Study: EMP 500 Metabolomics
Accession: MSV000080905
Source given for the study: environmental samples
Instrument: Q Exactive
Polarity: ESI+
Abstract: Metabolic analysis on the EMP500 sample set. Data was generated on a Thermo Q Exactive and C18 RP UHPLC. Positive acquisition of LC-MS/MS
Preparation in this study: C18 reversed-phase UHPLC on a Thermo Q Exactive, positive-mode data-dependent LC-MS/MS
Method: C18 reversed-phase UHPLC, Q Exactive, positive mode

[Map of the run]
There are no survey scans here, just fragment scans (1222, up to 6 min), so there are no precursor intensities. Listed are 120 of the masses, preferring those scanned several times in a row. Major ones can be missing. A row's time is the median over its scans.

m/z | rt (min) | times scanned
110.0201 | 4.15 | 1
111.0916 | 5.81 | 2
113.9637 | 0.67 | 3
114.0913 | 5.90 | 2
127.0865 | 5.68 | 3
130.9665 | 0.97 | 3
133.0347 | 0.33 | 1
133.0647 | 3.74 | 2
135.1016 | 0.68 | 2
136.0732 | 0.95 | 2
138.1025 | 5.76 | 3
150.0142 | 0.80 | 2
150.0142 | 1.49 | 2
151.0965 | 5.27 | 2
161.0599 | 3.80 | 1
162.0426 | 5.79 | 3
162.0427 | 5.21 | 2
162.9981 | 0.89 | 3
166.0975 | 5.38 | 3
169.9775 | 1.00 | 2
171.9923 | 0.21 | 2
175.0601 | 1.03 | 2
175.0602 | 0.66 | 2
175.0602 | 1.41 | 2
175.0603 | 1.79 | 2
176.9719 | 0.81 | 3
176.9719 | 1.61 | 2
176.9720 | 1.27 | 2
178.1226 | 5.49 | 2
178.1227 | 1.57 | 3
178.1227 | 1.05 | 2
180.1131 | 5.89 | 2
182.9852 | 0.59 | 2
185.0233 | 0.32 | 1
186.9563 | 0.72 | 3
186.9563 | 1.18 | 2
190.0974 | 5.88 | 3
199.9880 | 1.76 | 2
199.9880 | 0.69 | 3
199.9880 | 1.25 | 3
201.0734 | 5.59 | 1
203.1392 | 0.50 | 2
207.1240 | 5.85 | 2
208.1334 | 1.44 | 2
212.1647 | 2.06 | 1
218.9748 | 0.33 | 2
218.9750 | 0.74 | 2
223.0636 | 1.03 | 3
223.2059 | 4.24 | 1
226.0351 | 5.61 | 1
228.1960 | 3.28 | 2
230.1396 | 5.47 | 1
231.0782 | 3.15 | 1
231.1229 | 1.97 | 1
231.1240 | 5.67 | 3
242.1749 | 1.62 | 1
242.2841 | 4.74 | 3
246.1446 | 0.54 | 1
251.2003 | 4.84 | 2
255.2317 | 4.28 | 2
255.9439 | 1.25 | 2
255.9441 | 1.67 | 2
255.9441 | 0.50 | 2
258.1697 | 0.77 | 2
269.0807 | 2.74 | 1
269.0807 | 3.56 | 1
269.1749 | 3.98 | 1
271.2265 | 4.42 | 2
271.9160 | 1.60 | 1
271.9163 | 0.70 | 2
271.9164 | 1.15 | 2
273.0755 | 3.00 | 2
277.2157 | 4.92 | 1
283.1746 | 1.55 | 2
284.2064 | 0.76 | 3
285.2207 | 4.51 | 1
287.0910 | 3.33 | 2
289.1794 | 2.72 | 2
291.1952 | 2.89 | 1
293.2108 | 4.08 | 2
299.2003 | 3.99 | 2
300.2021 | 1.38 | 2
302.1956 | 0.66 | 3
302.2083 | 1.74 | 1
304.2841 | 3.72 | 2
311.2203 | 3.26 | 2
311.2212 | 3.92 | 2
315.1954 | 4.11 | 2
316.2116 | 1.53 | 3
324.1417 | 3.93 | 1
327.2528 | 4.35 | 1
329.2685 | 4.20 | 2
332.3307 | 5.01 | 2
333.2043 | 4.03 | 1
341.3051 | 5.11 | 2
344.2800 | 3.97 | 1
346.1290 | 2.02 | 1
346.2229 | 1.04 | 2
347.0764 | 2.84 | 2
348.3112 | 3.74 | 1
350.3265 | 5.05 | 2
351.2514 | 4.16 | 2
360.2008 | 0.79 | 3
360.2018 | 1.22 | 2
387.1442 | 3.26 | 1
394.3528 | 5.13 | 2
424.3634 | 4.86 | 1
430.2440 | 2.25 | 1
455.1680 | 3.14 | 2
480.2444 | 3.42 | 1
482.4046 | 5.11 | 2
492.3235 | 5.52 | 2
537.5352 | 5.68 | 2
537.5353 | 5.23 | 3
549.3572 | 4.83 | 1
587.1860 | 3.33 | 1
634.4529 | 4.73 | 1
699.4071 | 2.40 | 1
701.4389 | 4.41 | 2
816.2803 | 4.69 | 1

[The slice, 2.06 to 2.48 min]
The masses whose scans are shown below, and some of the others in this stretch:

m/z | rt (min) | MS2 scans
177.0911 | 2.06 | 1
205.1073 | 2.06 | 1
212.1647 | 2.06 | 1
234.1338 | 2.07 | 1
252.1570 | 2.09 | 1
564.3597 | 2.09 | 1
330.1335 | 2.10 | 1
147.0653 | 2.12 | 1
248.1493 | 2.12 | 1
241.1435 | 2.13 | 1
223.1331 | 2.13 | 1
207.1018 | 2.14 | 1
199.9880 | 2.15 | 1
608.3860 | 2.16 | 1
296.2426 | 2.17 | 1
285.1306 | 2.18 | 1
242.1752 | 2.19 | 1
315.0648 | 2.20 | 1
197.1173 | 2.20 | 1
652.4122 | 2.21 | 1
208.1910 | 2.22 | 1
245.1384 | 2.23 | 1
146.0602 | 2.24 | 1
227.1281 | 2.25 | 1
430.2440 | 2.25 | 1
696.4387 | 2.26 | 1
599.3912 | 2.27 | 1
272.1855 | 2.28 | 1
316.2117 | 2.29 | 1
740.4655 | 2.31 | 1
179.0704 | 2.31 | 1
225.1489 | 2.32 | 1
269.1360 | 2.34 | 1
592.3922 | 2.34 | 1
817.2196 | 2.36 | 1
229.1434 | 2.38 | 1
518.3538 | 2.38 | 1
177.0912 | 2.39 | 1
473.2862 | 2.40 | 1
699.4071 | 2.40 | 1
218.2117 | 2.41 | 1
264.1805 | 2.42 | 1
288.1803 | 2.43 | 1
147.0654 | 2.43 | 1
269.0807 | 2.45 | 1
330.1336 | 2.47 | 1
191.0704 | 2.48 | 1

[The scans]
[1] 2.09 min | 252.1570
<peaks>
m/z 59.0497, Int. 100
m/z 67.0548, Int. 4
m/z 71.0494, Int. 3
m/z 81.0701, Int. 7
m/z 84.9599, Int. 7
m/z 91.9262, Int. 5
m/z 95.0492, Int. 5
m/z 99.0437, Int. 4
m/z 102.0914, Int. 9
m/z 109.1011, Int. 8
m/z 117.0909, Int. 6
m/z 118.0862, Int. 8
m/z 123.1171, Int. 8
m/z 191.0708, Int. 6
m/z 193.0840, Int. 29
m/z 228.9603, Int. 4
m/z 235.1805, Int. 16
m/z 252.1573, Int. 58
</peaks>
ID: Ion formula probably C12H23NNaO3+. Another ion of the same compound would help confirm this.
Peak formulas, by exact mass:
59.0497 C3H7O+
67.0548 C5H7+
81.0701 C6H9+
95.0492 C6H7O+
99.0437 C5H7O2+
102.0914 C5H12NO+
109.1011 C8H13+
117.0909 C6H13O2+
118.0862 C5H12NO2+
123.1171 C9H15+
193.0840 C9H14NaO3+ (C3H9N lost)
252.1573 precursor

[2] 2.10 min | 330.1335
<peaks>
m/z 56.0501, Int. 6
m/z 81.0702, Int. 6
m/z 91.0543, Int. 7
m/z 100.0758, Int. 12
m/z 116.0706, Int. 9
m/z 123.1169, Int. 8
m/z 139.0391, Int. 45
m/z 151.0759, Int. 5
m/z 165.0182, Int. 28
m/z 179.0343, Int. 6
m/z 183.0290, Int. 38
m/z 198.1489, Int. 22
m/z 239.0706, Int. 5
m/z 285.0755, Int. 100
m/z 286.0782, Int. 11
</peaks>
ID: Likely formula C18H19NO5 ([M+H]+, ion C18H20NO5+).
Peak formulas, by exact mass:
56.0501 C3H6N+
81.0702 C6H9+
91.0543 C7H7+
100.0758 C5H10NO+
116.0706 C5H10NO2+
123.1169 C9H15+
139.0391 C7H7O3+
151.0759 C9H11O2+
165.0182 C8H5O4+
179.0343 C9H7O4+
183.0290 C8H7O5+
239.0706 C15H11O3+ (C3H9NO2 lost)
285.0755 C16H13O5+ (C2H7N lost)

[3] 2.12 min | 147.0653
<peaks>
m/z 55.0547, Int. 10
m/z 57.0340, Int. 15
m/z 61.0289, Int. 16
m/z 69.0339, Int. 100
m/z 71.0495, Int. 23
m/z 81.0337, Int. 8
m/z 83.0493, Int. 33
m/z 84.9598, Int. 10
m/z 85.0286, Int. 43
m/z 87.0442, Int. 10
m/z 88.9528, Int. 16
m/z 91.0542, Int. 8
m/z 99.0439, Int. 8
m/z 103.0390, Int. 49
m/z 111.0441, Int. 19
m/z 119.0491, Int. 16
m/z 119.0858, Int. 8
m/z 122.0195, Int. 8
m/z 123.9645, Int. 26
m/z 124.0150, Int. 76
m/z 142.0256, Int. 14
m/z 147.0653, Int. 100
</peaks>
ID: The ion is C6H11O4+.
Candidates, with the chance of each:
Isosorbide, OC1COC2C(O)COC12 as [M+H]+ (0.21)
1,5-anhydro-glucitol, OCC1OCC(O)C(O)C1O as [M+H-H2O]+ (0.08)
Arabino-2-deoxyhexose, OCC1OC(O)CC(O)C1O as [M+H-H2O]+ (0.07)
2-[(1R)-1,2-dihydroxyethyl]oxolane-3,4-diol, OCC(O)C1OCC(O)C1O as [M+H-H2O]+ (0.05)
5-[(1R)-1,2-dihydroxyethyl]oxolane-2,4-diol, OCC(O)C1OC(O)CC1O as [M+H-H2O]+ (0.03)
other (0.56)
Peak formulas, by exact mass:
55.0547 C4H7+ (C2H4O4 lost)
57.0340 C3H5O+ (C3H6O3 lost)
61.0289 C2H5O2+ (C4H6O2 lost)
69.0339 C4H5O+ (C2H6O3 lost)
71.0495 C4H7O+ (C2H4O3 lost)
81.0337 C5H5O+
83.0493 C5H7O+ (CH2O2 + H2O lost)
85.0286 C4H5O2+ (C2H6O2 lost)
87.0442 C4H7O2+ (C2H4O2 lost)
99.0439 C5H7O2+ (CH4O2 lost)
103.0390 C4H7O3+ (C2H4O lost)
111.0441 C6H7O2+ (2 H2O lost)
147.0653 precursor

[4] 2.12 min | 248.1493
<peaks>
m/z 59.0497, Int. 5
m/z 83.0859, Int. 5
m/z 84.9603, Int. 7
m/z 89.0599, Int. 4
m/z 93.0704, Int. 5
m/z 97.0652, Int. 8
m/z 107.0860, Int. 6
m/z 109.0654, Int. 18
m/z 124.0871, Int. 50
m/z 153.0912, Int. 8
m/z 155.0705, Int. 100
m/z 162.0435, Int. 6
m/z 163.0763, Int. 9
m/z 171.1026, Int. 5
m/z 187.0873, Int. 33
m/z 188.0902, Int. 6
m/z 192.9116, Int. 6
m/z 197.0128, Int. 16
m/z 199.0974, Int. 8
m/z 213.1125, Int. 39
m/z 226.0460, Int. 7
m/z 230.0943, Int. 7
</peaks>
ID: Ion formula probably C11H22NO5+.
Peak formulas, by exact mass:
59.0497 C3H7O+
83.0859 C6H11+
89.0599 C4H9O2+
93.0704 C7H9+
97.0652 C6H9O+
107.0860 C8H11+
109.0654 C7H9O+
153.0912 C9H13O2+
155.0705 C8H11O3+
163.0763 C10H11O2+
171.1026 C9H15O3+ (C2H7NO2 lost)
199.0974 C10H15O4+
213.1125 C11H17O4+ (H2O + NH3 lost)

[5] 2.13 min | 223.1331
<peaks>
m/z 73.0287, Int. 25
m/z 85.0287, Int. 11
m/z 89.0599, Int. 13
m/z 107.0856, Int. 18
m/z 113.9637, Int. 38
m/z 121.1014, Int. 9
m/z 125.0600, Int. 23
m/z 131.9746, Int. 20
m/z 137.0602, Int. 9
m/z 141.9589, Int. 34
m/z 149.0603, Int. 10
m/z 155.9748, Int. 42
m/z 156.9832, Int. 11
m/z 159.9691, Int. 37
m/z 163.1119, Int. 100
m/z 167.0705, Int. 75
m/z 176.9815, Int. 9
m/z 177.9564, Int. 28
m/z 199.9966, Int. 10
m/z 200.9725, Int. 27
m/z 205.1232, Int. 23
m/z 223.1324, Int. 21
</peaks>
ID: Likely formula C13H18O3 ([M+H]+, ion C13H19O3+).
Peak formulas, by exact mass:
73.0287 C3H5O2+
85.0287 C4H5O2+
107.0856 C8H11+
121.1014 C9H13+
125.0600 C7H9O2+ (C6H10O lost)
137.0602 C8H9O2+ (C5H10O lost)
149.0603 C9H9O2+ (C4H10O lost)
163.1119 C11H15O+ (C2H4O2 lost)
167.0705 C9H11O3+ (C4H8 lost)
205.1232 C13H17O2+ (H2O lost)
223.1324 precursor

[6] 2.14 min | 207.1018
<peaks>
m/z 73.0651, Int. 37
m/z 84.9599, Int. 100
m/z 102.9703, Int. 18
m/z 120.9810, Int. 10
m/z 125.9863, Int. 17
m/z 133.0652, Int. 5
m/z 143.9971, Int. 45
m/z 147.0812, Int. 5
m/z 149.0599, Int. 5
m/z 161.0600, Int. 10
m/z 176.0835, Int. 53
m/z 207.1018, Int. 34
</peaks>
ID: Ion formula probably C12H15O3+. Much of the strong signal is not assigned to this ion.

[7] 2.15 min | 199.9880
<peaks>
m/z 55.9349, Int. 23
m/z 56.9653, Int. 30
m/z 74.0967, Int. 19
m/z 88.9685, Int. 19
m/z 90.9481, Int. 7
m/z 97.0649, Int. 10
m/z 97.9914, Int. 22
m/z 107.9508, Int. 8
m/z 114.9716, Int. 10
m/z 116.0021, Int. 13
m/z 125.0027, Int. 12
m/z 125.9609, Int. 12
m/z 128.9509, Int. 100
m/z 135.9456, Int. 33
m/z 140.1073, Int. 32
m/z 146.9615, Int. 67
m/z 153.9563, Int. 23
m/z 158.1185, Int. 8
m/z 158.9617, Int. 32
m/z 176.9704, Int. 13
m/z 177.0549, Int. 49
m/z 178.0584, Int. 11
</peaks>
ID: Reads as inorganic or metal-containing ion.

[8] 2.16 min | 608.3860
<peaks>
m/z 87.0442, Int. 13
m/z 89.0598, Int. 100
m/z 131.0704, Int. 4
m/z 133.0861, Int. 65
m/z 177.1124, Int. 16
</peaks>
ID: Level 3: C26H54O14 | [M+NH4]+ | HO-PEG13-OH or isomer | OCCOCCOCCOCCOCCOCCOCCOCCOCCOCCOCCOCCOCCO.
Peak formulas, by exact mass:
87.0442 C4H7O2+
89.0598 C4H9O2+
133.0861 C6H13O3+
177.1124 C8H17O4+

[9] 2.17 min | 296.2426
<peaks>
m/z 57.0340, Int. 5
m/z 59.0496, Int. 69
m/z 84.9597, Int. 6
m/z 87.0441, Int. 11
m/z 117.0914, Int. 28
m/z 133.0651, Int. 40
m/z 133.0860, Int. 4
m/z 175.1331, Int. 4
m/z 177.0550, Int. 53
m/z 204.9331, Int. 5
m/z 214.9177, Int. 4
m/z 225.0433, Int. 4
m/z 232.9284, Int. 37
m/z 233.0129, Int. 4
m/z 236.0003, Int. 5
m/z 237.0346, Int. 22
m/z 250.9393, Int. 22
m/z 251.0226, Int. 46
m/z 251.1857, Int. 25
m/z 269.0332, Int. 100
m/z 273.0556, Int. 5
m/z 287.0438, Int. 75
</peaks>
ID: Ion formula probably C14H34NO5+. This scan alone may not settle the call. Much of the strong signal is not assigned to this ion.

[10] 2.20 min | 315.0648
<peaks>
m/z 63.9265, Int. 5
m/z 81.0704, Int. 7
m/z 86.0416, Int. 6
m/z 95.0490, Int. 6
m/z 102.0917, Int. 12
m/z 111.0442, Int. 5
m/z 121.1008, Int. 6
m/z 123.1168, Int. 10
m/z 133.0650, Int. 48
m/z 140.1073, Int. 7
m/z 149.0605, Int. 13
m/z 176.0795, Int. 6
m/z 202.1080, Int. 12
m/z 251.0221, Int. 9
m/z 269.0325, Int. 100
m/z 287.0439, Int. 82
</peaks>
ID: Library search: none. Formula: undetermined. Fragments with one fitting formula: 140.1073 C8H14NO+, 121.1008 C9H13+, 111.0442 C6H7O2+, 102.0917 C5H12NO+, 81.0704 C6H9+.

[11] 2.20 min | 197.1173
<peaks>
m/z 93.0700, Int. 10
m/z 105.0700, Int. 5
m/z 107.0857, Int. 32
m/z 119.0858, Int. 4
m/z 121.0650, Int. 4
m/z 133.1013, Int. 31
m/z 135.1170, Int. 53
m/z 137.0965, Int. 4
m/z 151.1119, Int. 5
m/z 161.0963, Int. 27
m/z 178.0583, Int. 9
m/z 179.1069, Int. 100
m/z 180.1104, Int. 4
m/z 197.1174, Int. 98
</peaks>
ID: Level 2: Loliolide | C11H16O3 | [M+H]+ | CC1(C)CC(O)CC2(C)OC(=O)C=C12. (Organoheterocyclic compounds / Benzofurans).
Peak formulas, by exact mass:
93.0700 C7H9+
105.0700 C8H9+ (C3H8O3 lost)
107.0857 C8H11+ (C3H6O3 lost)
119.0858 C9H11+ (C2H6O3 lost)
121.0650 C8H9O+ (C3H8O2 lost)
133.1013 C10H13+ (CH2O2 + H2O lost)
135.1170 C10H15+ (CH2O3 lost)
137.0965 C9H13O+ (C2H4O2 lost)
151.1119 C10H15O+ (CH2O2 lost)
161.0963 C11H13O+ (2 H2O lost)
179.1069 C11H15O2+ (H2O lost)
197.1174 precursor

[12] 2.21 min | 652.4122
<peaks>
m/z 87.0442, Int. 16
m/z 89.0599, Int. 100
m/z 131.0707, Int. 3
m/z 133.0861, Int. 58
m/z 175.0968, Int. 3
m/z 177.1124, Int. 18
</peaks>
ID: C28H58O15, [M+NH4]+: HO-PEG14-OH or an isomer (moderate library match). OCCOCCOCCOCCOCCOCCOCCOCCOCCOCCOCCOCCOCCOCCO.
Peak formulas, by exact mass:
87.0442 C4H7O2+
89.0599 C4H9O2+
131.0707 C6H11O3+
133.0861 C6H13O3+
175.0968 C8H15O4+
177.1124 C8H17O4+

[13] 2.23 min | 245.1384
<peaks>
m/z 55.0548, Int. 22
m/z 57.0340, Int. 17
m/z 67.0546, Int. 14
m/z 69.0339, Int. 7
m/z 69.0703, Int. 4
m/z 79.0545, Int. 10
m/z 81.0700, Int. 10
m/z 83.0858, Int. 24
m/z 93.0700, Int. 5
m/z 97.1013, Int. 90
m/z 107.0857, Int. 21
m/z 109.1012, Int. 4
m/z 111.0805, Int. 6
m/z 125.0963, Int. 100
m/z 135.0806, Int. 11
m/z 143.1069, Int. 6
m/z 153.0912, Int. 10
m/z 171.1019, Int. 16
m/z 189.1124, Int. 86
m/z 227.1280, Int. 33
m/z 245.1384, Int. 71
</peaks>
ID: The ion is C12H21O5+.
Peak formulas, by exact mass:
55.0548 C4H7+
57.0340 C3H5O+
67.0546 C5H7+
69.0339 C4H5O+
79.0545 C6H7+
81.0700 C6H9+
83.0858 C6H11+
93.0700 C7H9+
97.1013 C7H13+
107.0857 C8H11+
111.0805 C7H11O+
125.0963 C8H13O+
135.0806 C9H11O+
143.1069 C8H15O2+
153.0912 C9H13O2+ (C3H8O3 lost)
171.1019 C9H15O3+ (C3H6O2 lost)
189.1124 C9H17O4+ (C3H4O lost)
227.1280 C12H19O4+ (H2O lost)
245.1384 precursor

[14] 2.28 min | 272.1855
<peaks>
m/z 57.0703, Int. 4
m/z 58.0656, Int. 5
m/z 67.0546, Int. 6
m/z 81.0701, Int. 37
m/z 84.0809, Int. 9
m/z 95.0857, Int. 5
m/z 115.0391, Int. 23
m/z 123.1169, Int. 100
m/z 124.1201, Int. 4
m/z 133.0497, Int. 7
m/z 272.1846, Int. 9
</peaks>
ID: The ion is C14H26NO4+.
Peak formulas, by exact mass:
58.0656 C3H8N+
67.0546 C5H7+
81.0701 C6H9+
84.0809 C5H10N+
95.0857 C7H11+
115.0391 C5H7O3+
123.1169 C9H15+
133.0497 C5H9O4+
272.1846 precursor

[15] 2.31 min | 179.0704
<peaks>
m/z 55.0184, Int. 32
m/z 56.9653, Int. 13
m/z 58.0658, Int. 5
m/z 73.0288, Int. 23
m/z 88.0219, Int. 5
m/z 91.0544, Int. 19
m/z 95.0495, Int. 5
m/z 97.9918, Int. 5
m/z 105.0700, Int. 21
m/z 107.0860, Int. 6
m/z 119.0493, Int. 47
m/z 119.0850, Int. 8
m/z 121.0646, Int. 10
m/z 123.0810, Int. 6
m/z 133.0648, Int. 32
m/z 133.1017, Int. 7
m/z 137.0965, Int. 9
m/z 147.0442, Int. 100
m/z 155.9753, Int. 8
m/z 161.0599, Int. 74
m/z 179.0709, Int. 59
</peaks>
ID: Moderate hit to Coniferyl aldehyde, COc1cc(C=CC=O)ccc1O; C10H10O3 as [M+H]+. The formula is firmer than the structure.
Peak formulas, by exact mass:
55.0184 C3H3O+
91.0544 C7H7+ (C3H4O3 lost)
95.0495 C6H7O+ (C4H4O2 lost)
105.0700 C8H9+ (C2H2O3 lost)
119.0493 C8H7O+ (C2H4O2 lost)
121.0646 C8H9O+ (C2H2O2 lost)
123.0810 C8H11O+ (C2O2 lost)
133.0648 C9H9O+ (CH2O2 lost)
147.0442 C9H7O2+ (CH4O lost)
161.0599 C10H9O2+ (H2O lost)
179.0709 precursor

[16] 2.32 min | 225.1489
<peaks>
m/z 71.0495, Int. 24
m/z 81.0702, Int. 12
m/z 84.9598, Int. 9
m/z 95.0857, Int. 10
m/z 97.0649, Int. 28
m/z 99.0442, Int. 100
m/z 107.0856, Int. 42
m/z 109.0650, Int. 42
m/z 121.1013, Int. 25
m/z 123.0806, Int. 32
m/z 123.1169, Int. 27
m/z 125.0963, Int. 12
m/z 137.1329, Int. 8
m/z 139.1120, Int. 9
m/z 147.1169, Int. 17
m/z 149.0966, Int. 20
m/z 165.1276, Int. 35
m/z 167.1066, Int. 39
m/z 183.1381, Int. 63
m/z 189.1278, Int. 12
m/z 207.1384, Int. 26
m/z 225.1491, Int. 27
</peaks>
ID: The ion is C13H21O3+.
Peak formulas, by exact mass:
71.0495 C4H7O+
81.0702 C6H9+
95.0857 C7H11+
97.0649 C6H9O+
99.0442 C5H7O2+
107.0856 C8H11+
109.0650 C7H9O+
121.1013 C9H13+
123.0806 C8H11O+
123.1169 C9H15+
125.0963 C8H13O+
137.1329 C10H17+ (C3H4O3 lost)
139.1120 C9H15O+ (C4H6O2 lost)
147.1169 C11H15+ (C2H6O3 lost)
149.0966 C10H13O+ (C3H8O2 lost)
165.1276 C11H17O+ (C2H4O2 lost)
167.1066 C10H15O2+ (C3H6O lost)
183.1381 C11H19O2+ (C2H2O lost)
189.1278 C13H17O+ (2 H2O lost)
207.1384 C13H19O2+ (H2O lost)
225.1491 precursor

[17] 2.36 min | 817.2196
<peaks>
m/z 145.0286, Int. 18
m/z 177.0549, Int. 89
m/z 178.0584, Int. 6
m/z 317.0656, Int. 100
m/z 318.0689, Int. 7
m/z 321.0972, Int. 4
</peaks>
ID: [M+H]+ of C38H40O20; a weak lead is COc1cc(C=CC(=O)OCC2OC(OC3C(Oc4c(-c5ccc(O)c(OC)c5)oc5cc(O)cc(O)c5c4=O)OC(CO)C(O)C3O)C(O)C(O)C2O)ccc1O or something close to it. Class: Flavonoids.
Candidates for C38H40O20 [M+H]+, with the chance of each:
COc1cc(C=CC(=O)OCC2OC(OC3C(Oc4c(-c5ccc(O)c(OC)c5)oc5cc(O)cc(O)c5c4=O)OC(CO)C(O)C3O)C(O)C(O)C2O)ccc1O (0.17)
COc1cc(C=CC(=O)OCC2OC(Oc3c(-c4ccc(O)c(OC)c4)oc4cc(O)cc(O)c4c3=O)C(OC3OC(CO)C(O)C(O)C3O)C(O)C2O)ccc1O (in silico) (0.03)
COc1cc(C=CC(=O)OCC2OC(Oc3c(-c4ccc(O)c(OC)c4)oc4cc(OC5OC(CO)C(O)C(O)C5O)cc(O)c4c3=O)C(O)C(O)C2O)ccc1O (in silico) (0.03)
other (0.77)
Peak formulas, by exact mass:
145.0286 C9H5O2+
177.0549 C10H9O3+
317.0656 C16H13O7+
321.0972 C16H17O7+

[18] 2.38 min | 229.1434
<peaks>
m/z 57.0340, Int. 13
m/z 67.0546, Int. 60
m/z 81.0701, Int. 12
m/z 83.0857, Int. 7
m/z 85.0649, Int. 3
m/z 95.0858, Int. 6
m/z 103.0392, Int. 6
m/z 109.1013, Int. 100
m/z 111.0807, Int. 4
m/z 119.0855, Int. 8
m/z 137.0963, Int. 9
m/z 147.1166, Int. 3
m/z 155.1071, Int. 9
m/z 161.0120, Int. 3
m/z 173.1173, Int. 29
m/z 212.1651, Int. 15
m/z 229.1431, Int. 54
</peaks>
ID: Likely formula C12H20O4 ([M+H]+, ion C12H21O4+).
Peak formulas, by exact mass:
57.0340 C3H5O+
67.0546 C5H7+
81.0701 C6H9+
83.0857 C6H11+
95.0858 C7H11+
103.0392 C4H7O3+
109.1013 C8H13+
119.0855 C9H11+
137.0963 C9H13O+ (C3H8O3 lost)
155.1071 C9H15O2+ (C3H6O2 lost)
173.1173 C9H17O3+ (C3H4O lost)
229.1431 precursor

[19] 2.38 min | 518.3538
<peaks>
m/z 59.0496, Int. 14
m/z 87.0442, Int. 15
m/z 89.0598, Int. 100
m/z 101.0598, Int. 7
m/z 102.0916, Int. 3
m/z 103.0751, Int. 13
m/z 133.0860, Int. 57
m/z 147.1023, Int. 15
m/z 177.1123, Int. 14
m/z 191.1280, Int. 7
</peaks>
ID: Likely formula C23H48O11 ([M+NH4]+, ion C23H52NO11+). Class: Organooxygen compounds.
Peak formulas, by exact mass:
59.0496 C3H7O+
87.0442 C4H7O2+
89.0598 C4H9O2+
101.0598 C5H9O2+
103.0751 C5H11O2+
133.0860 C6H13O3+
147.1023 C7H15O3+
177.1123 C8H17O4+
191.1280 C9H19O4+

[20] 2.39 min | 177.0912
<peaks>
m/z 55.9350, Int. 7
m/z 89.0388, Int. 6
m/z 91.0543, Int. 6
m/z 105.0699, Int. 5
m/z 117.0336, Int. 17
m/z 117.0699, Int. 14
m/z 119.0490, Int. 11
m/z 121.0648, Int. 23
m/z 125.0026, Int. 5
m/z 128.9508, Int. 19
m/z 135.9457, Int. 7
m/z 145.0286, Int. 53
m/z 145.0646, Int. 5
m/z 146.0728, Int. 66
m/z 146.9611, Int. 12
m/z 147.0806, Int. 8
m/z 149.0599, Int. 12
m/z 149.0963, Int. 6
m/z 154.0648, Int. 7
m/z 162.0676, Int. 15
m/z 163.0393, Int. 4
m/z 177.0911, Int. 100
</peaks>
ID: The ion is C11H13O2+.
Peak formulas, by exact mass:
89.0388 C7H5+ (C4H8O2 lost)
91.0543 C7H7+ (C4H6O2 lost)
105.0699 C8H9+ (C3H4O2 lost)
117.0336 C8H5O+ (C3H8O lost)
117.0699 C9H9+ (C2H4O2 lost)
119.0490 C8H7O+ (C3H6O lost)
121.0648 C8H9O+ (C3H4O lost)
145.0646 C10H9O+ (CH4O lost)
146.0728 C10H10O+•
147.0806 C10H11O+ (CH2O lost)
149.0599 C9H9O2+ (C2H4 lost)
149.0963 C10H13O+ (CO lost)
162.0676 C10H10O2+•
177.0911 precursor

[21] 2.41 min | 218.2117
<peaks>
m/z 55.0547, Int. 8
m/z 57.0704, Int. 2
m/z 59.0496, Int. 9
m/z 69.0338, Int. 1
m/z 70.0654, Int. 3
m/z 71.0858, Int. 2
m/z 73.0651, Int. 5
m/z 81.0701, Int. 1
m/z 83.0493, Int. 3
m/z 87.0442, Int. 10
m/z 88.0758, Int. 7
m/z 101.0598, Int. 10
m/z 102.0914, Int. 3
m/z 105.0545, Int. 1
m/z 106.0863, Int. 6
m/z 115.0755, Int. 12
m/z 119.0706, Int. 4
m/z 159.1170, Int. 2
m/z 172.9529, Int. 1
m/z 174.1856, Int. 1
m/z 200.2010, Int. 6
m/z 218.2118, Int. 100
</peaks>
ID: The ion is C12H28NO2+. Class: Fatty Acyls.
Peak formulas, by exact mass:
55.0547 C4H7+
57.0704 C4H9+
59.0496 C3H7O+
69.0338 C4H5O+
71.0858 C5H11+
73.0651 C4H9O+
81.0701 C6H9+
83.0493 C5H7O+
87.0442 C4H7O2+
101.0598 C5H9O2+
115.0755 C6H11O2+
174.1856 C10H24NO+ (C2H4O lost)
200.2010 C12H26NO+ (H2O lost)
218.2118 precursor

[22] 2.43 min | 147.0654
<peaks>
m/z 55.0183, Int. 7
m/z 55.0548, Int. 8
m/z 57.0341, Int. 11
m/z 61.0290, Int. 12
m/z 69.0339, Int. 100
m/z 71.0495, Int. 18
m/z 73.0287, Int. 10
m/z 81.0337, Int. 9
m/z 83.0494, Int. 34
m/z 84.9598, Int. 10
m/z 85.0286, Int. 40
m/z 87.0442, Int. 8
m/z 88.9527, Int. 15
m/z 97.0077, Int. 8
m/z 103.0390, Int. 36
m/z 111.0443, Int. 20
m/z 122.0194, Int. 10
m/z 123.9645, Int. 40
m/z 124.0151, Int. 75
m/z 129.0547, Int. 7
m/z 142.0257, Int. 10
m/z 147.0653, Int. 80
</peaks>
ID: The ion is C6H11O4+.
Candidates, with the chance of each:
Isosorbide, OC1COC2C(O)COC12 as [M+H]+ (0.21)
1,5-anhydro-glucitol, OCC1OCC(O)C(O)C1O as [M+H-H2O]+ (0.08)
Arabino-2-deoxyhexose, OCC1OC(O)CC(O)C1O as [M+H-H2O]+ (0.07)
2-[(1R)-1,2-dihydroxyethyl]oxolane-3,4-diol, OCC(O)C1OCC(O)C1O as [M+H-H2O]+ (0.05)
5-[(1R)-1,2-dihydroxyethyl]oxolane-2,4-diol, OCC(O)C1OC(O)CC1O as [M+H-H2O]+ (0.03)
other (0.56)
Peak formulas, by exact mass:
55.0183 C3H3O+ (C3H8O3 lost)
55.0548 C4H7+ (C2H4O4 lost)
57.0341 C3H5O+ (C3H6O3 lost)
61.0290 C2H5O2+ (C4H6O2 lost)
69.0339 C4H5O+ (C2H6O3 lost)
71.0495 C4H7O+ (C2H4O3 lost)
73.0287 C3H5O2+ (C3H6O2 lost)
81.0337 C5H5O+
83.0494 C5H7O+ (CH2O2 + H2O lost)
85.0286 C4H5O2+ (C2H6O2 lost)
87.0442 C4H7O2+ (C2H4O2 lost)
103.0390 C4H7O3+ (C2H4O lost)
111.0443 C6H7O2+ (2 H2O lost)
129.0547 C6H9O3+ (H2O lost)
147.0653 precursor

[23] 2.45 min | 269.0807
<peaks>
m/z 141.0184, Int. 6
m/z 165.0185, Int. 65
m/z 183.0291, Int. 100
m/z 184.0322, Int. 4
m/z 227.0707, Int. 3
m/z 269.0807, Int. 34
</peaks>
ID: Ion formula probably C16H13O4+. Much of the strong signal is not assigned to this ion.

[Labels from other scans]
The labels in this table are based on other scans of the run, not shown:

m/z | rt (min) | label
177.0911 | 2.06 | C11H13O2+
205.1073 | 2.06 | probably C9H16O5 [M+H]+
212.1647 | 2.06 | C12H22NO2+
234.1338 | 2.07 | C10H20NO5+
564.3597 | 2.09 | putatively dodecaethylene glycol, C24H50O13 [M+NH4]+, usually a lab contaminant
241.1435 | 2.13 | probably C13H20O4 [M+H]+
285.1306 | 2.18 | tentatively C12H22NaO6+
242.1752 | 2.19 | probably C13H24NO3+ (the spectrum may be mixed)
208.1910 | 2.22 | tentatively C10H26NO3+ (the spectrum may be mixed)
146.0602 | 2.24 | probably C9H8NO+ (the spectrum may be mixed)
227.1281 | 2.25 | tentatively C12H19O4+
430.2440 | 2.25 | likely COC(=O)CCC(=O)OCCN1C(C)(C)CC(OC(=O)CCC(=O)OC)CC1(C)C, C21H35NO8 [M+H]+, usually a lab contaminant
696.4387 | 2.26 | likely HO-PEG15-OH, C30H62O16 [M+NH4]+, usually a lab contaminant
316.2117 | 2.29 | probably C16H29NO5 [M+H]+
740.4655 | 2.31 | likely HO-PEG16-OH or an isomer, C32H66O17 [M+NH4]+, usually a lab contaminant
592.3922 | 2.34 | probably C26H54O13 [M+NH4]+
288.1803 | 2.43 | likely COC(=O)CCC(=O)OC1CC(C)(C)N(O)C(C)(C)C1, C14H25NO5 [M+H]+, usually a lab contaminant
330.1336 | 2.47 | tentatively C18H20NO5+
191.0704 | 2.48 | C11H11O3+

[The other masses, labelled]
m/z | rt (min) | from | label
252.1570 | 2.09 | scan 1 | tentatively C12H23NNaO3+
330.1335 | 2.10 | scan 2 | probably C18H19NO5 [M+H]+
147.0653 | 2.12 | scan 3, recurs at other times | C6H11O4+ (perhaps background, or a peak's tail)
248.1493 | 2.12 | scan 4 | tentatively C11H22NO5+
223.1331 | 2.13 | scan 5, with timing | probably [M+H-H2O]+ of the molecule that gives 241.1435 (C13H20O4)
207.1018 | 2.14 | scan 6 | tentatively C12H15O3+ (the spectrum may be mixed)
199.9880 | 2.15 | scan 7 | probably an inorganic or metal-containing ion
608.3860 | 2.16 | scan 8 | tentatively HO-PEG13-OH or an isomer, C26H54O14 [M+NH4]+, usually a lab contaminant
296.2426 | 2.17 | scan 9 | tentatively C14H34NO5+ (the spectrum may be mixed)
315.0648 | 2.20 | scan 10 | unknown
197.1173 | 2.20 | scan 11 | putatively Loliolide, C11H16O3 [M+H]+
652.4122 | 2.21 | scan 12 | tentatively HO-PEG14-OH or an isomer, C28H58O15 [M+NH4]+, usually a lab contaminant
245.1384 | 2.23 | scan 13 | C12H21O5+
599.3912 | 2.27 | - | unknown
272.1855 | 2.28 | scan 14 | C14H26NO4+
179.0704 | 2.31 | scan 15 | tentatively Coniferyl aldehyde or an isomer, C10H10O3 [M+H]+
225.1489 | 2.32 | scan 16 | C13H21O3+
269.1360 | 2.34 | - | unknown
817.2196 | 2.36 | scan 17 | tentatively COc1cc(C=CC(=O)OCC2OC(OC3C(Oc4c(-c5ccc(O)c(OC)c5)oc5cc(O)cc(O)c5c4=O)OC(CO)C(O)C3O)C(O)C(O)C2O)ccc1O or an isomer, C38H40O20 [M+H]+
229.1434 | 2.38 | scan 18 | probably C12H20O4 [M+H]+
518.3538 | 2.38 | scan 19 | probably C23H48O11 [M+NH4]+
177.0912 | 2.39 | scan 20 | C11H13O2+
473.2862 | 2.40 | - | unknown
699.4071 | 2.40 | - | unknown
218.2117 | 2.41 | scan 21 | C12H28NO2+
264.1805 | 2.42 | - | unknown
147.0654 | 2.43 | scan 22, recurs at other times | C6H11O4+ (perhaps background, or a peak's tail)
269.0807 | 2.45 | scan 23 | tentatively C16H13O4+ (the spectrum may be mixed)

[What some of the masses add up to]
- At 2.13 min, 2 masses probably come from one molecule, C13H20O4: 241.1435 [M+H]+ and 223.1331 [M+H-H2O]+.